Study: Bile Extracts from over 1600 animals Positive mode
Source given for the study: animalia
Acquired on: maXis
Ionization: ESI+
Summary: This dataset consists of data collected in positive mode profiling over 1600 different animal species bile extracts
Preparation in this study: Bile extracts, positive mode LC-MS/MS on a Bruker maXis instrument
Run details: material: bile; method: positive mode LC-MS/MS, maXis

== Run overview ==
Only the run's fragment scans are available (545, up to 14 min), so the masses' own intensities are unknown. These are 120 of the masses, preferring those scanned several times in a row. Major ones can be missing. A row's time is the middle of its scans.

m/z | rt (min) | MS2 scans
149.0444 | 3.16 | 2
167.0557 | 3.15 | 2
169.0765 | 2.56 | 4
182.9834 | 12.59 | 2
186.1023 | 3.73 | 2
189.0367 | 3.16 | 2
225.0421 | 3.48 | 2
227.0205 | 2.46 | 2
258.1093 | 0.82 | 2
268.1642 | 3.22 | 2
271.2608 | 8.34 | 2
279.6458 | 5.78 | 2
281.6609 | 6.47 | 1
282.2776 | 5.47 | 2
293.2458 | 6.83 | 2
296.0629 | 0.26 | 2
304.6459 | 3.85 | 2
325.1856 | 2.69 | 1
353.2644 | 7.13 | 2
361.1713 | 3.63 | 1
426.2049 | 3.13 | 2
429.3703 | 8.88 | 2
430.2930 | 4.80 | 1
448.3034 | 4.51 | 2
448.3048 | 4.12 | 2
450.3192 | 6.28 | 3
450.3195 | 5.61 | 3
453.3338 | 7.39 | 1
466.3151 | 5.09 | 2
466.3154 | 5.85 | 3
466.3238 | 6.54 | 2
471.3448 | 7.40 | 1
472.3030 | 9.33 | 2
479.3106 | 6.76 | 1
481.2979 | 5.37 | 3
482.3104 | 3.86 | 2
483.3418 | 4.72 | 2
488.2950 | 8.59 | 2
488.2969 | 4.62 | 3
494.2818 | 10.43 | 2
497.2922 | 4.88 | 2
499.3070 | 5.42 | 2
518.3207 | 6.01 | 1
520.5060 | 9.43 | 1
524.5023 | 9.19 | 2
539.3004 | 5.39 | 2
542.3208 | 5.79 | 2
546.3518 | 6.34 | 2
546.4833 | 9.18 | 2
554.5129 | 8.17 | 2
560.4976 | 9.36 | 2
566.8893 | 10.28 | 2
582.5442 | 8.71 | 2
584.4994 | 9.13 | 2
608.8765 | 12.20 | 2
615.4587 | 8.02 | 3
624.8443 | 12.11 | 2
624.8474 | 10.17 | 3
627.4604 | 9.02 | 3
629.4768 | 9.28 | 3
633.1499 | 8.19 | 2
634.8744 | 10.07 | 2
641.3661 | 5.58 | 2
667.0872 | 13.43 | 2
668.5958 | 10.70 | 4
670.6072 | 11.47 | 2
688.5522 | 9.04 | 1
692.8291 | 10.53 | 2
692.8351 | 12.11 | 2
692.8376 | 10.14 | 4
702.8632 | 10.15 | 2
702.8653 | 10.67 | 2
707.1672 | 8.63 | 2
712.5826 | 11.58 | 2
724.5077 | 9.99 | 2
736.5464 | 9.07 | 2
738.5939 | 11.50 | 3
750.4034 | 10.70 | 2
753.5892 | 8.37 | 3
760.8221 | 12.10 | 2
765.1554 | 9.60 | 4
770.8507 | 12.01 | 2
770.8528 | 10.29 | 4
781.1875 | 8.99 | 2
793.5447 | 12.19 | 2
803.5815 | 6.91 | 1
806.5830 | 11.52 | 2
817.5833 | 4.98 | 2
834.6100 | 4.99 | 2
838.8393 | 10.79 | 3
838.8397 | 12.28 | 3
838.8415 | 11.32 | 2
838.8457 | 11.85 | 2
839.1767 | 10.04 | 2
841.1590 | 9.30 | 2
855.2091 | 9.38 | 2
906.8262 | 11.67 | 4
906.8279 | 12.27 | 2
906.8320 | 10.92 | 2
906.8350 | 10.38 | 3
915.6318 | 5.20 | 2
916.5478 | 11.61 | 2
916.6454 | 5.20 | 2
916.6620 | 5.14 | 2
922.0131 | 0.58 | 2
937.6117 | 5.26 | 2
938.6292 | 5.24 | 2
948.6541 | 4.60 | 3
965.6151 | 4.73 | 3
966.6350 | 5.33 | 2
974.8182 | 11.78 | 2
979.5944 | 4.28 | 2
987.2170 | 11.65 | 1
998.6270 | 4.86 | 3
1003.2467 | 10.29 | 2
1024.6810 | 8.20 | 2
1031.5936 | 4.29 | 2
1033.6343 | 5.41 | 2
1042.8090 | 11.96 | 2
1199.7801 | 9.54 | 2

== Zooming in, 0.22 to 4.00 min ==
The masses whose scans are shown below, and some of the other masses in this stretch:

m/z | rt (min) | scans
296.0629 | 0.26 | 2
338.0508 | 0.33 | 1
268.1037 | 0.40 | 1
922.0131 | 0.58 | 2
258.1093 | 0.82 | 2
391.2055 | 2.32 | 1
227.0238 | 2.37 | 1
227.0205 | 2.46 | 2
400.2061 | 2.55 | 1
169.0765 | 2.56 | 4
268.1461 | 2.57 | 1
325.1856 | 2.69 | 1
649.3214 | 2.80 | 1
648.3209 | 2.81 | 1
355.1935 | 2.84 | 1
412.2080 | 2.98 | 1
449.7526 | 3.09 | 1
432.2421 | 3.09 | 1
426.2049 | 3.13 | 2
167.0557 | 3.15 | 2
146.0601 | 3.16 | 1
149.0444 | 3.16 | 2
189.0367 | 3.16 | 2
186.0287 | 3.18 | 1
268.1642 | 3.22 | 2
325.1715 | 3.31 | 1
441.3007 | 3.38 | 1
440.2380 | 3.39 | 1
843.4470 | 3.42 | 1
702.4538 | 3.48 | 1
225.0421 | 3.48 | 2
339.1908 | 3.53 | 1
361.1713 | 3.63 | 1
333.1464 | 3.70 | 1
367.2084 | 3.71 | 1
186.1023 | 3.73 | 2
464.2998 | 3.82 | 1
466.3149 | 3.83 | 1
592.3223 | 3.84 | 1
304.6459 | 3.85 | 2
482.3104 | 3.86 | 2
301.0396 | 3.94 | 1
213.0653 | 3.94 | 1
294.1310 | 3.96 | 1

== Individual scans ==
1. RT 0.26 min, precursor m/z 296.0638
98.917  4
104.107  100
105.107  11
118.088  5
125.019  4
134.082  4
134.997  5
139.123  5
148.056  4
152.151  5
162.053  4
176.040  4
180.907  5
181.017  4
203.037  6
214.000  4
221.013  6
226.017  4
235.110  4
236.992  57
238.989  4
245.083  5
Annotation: Mass differences fit C3H9N to 236.992. By mass alone: 104.107 C5H14NO+. Commonly read as 104.107 (choline), though other structures fit.

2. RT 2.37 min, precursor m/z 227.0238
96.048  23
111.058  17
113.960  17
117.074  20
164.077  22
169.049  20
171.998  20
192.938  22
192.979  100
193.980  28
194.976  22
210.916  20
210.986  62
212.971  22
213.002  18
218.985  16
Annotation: Reads as inorganic or metal-containing ion. This scan alone may not settle the call.

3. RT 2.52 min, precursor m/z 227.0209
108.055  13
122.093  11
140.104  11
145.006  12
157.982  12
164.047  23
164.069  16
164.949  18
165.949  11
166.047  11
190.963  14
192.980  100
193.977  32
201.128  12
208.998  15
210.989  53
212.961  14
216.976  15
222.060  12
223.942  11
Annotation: Reads as inorganic or metal-containing ion. This scan alone may not settle the call.

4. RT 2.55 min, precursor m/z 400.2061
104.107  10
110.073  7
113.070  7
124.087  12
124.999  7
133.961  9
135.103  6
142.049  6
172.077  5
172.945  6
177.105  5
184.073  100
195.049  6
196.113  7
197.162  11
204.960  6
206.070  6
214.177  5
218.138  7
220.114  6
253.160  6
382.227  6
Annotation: Tentatively the lipid LPC 8:0;O (C16H34NO8P, [M+H]+). This scan alone may not settle the call.
Peaks: 104.107: C5H14NO+ | 124.999: C2H6O4P+ | 142.049: C6H8NO3+ | 184.073: C5H15NO4P+ | 196.113: C14H14N+ | 218.138: C10H20NO4+ (C6H15O4P lost)

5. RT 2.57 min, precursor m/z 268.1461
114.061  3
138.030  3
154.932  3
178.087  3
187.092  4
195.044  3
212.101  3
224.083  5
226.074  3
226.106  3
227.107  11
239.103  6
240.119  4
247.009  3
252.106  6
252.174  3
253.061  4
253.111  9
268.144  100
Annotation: Ion formula C16H18N3O+; adduct and structure open. This scan alone may not settle the call.

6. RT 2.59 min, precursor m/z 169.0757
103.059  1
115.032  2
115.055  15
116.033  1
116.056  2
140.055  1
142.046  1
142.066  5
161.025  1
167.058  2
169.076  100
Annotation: C11H9N2+; most likely C11H8N2 as [M+H]+. No structure assigned. This scan alone may not settle the call.
Chance of each structure for C11H8N2 [M+H]+: Norharman, c1ccc2c(c1)[nH]c1cnccc12 16% | 5-Carboline, c1ccc2c(c1)[nH]c1ccncc12 6% | Carboline, c1ccc2c(c1)[nH]c1ncccc12 3% | none of these 75%
Peaks: 115.055: C9H7+ (C2H2N2 lost) | 142.066: C10H8N+ (HCN lost) | 169.076: C11H9N2+ (precursor)

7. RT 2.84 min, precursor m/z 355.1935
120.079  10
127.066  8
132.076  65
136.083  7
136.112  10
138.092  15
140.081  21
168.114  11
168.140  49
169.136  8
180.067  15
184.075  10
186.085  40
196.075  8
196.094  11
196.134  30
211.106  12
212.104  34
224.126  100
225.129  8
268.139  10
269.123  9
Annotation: By mass alone: 138.092 C8H12NO+, 136.112 C9H14N+.

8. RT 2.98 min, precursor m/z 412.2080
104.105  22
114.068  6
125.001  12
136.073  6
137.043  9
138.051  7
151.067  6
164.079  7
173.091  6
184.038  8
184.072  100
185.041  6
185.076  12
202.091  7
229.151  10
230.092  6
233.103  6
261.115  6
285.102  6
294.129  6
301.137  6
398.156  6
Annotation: Tentatively the lipid LPC 9:1;O (C17H34NO8P, [M+H]+). This scan alone may not settle the call.
Peaks: 104.105: C5H14NO+ | 125.001: C2H6O4P+ | 137.043: C4H9O5+ | 184.038: C11H6NO2+ | 184.072: C5H15NO4P+

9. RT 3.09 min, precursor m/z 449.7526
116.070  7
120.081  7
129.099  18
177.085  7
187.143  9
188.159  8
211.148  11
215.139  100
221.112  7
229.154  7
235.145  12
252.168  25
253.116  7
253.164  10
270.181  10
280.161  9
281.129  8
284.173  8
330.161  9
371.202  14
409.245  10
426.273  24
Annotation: By mass alone: 120.081 C8H10N+, 116.070 C5H10NO2+.

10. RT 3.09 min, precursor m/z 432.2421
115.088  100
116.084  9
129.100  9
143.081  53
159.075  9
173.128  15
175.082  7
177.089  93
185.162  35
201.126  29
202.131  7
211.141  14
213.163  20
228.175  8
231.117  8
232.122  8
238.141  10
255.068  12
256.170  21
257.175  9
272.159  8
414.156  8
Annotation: By mass alone: 115.088 C5H11N2O+.

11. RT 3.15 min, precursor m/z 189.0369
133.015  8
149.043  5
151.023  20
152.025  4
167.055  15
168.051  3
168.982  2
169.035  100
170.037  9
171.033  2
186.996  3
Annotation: Tentative composition C5H10NaO6+. Another ion of the same compound would help confirm this. Much of the strong signal is not assigned to this ion.

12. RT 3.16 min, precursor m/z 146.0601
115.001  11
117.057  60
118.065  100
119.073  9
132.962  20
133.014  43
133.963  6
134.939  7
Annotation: Ion formula C9H8NO+; adduct and structure open. This scan alone may not settle the call.
Peaks: 118.065: C8H8N+ (CO lost)

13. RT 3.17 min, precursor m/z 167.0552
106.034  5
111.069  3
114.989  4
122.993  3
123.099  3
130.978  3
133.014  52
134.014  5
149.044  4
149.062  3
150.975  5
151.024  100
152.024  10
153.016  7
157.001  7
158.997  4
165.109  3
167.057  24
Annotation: Tentative composition C5H11O6+. This scan alone may not settle the call.
Chance of each structure for C5H10O6 [M+H]+: Xylonic acid, O=C(O)C(O)C(O)C(O)CO 25% | Xylan,Birch, OC1OC(O)C(O)C(O)C1O 3% | none of these 72%
Peaks: 149.044: C5H9O5+ (H2O lost) | 151.024: C4H7O6+ (CH4 lost)

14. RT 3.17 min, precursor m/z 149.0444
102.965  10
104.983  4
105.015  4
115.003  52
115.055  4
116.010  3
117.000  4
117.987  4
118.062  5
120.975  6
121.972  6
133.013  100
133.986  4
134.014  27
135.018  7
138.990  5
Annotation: Tentative composition C5H9O5+. This scan alone may not settle the call.
Peaks: 115.003: C4H3O4+ | 133.013: C4H5O5+ (CH4 lost)

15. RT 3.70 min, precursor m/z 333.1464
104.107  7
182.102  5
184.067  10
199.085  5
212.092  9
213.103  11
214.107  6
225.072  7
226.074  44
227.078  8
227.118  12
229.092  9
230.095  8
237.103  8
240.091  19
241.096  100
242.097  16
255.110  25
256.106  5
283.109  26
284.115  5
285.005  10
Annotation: Tentative composition C17H21N2O5+. Another ion of the same compound would help confirm this.
Peaks: 104.107: C5H14NO+ | 199.085: C12H11N2O+ (C5H10O4 lost) | 212.092: C10H14NO4+ (C7H7NO lost) | 213.103: C13H13N2O+ (C4H8O4 lost) | 214.107: C10H16NO4+ (C7H5NO lost) | 227.118: C14H15N2O+ (C3H6O4 lost) | 237.103: C15H13N2O+ | 241.096: C14H13N2O2+ (C3H8O3 lost) | 283.109: C16H15N2O3+

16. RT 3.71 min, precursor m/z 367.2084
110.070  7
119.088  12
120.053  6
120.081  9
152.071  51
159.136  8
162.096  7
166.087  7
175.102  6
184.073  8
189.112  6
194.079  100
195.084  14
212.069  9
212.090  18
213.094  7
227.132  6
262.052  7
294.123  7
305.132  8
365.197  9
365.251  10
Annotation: Tentative composition C20H31O6+. This scan alone may not settle the call.
Peaks: 189.112: C9H17O4+ (C11H14O2 lost)

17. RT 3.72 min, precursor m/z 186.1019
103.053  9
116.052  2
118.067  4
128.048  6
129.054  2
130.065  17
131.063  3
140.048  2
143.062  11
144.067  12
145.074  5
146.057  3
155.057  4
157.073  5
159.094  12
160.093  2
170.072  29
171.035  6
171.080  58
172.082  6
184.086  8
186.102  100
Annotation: Tentative composition C11H12N3+. Another ion of the same compound would help confirm this.
Peaks: 103.053: C8H7+ (C3H5N3 lost) | 130.065: C9H8N+ (C2H4N2 lost) | 140.048: C10H6N+ (CH6N2 lost) | 170.072: C10H8N3+ (CH4 lost) | 186.102: C11H12N3+ (precursor)

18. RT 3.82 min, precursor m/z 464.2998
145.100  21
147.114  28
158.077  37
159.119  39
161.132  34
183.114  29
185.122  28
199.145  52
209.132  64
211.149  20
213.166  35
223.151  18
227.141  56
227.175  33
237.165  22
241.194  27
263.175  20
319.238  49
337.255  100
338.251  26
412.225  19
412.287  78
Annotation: Ion formula C26H42NO6+; adduct and structure open.

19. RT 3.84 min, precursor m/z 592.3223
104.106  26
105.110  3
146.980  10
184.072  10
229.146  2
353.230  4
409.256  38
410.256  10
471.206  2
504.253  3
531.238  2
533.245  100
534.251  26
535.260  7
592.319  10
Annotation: Tentatively the lipid LPC 18:1;O3 (C26H52NO10P, [M+Na]+). Another ion of the same compound would help confirm this.
Peaks: 104.106: C5H14NO+ | 146.980: C2H5NaO4P+ | 533.245: C23H43NaO10P+ (C3H9N lost) | 535.260: C23H45NaO10P+ (C3H7N lost) | 592.319: C26H52NNaO10P+ (precursor)

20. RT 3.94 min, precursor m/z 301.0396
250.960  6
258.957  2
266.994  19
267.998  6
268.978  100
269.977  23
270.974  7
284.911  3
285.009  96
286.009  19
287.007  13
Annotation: Reads as siloxane background ion.

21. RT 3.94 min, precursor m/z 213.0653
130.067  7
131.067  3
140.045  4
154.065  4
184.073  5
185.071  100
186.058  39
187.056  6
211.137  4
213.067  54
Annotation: Likely 2-Amino-3H-phenoxazin-3-one, Nc1cc2nc3ccccc3oc-2cc1=O (C12H8N2O2, [M+H]+). Class: Benzoxazines. This scan alone may not settle the call.
Chance of each structure for C12H8N2O2 [M+H]+: 2-Amino-3H-phenoxazin-3-one, Nc1cc2nc3ccccc3oc-2cc1=O 81% | none of these 19%
Peaks: 154.065: C11H8N+ (CHNO2 lost) | 185.071: C11H9N2O+ (CO lost) | 213.067: C12H9N2O2+ (precursor)

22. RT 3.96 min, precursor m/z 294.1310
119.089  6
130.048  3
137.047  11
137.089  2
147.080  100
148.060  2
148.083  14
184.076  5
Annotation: Tentative composition C15H20NO5+.
Peaks: 147.080: C10H11O+ (C5H9NO4 lost) | 184.076: C12H10NO+

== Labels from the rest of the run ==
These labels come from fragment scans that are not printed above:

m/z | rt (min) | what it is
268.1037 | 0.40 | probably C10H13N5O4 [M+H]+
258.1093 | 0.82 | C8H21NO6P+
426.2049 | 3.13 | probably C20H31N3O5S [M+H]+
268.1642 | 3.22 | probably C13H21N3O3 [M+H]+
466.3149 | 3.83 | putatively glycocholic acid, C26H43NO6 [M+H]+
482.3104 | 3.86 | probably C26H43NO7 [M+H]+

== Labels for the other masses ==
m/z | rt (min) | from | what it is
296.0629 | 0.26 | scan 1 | unknown
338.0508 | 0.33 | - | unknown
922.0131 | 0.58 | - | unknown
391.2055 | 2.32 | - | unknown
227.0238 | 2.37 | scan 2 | probably an inorganic or metal-containing ion
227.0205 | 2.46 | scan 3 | probably an inorganic or metal-containing ion
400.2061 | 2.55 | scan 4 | tentatively LPC 8:0;O, C16H34NO8P [M+H]+
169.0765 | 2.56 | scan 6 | probably C11H8N2 [M+H]+
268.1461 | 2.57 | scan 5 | probably C16H18N3O+
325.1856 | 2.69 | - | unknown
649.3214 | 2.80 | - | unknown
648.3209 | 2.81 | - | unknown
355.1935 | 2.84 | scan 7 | unknown
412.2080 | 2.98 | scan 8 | tentatively LPC 9:1;O, C17H34NO8P [M+H]+
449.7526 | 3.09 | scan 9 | unknown
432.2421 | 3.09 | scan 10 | unknown
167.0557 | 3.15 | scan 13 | tentatively C5H11O6+
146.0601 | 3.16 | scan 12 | probably C9H8NO+
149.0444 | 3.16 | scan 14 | tentatively C5H9O5+
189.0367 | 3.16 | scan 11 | tentatively C5H10NaO6+ (the spectrum may be mixed)
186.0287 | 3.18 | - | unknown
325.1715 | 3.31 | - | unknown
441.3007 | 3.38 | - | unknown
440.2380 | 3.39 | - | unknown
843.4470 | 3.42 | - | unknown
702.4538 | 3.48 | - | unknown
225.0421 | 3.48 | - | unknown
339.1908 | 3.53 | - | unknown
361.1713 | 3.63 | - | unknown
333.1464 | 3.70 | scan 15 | tentatively C17H21N2O5+
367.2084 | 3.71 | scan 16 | tentatively C20H31O6+
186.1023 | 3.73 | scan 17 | tentatively C11H12N3+
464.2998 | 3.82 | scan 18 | probably C26H42NO6+
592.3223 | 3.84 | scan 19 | tentatively LPC 18:1;O3, C26H52NO10P [M+Na]+
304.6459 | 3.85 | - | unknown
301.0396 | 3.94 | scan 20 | probably a siloxane background ion
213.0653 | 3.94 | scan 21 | likely 2-Amino-3H-phenoxazin-3-one, C12H8N2O2 [M+H]+
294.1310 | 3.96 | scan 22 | tentatively C15H20NO5+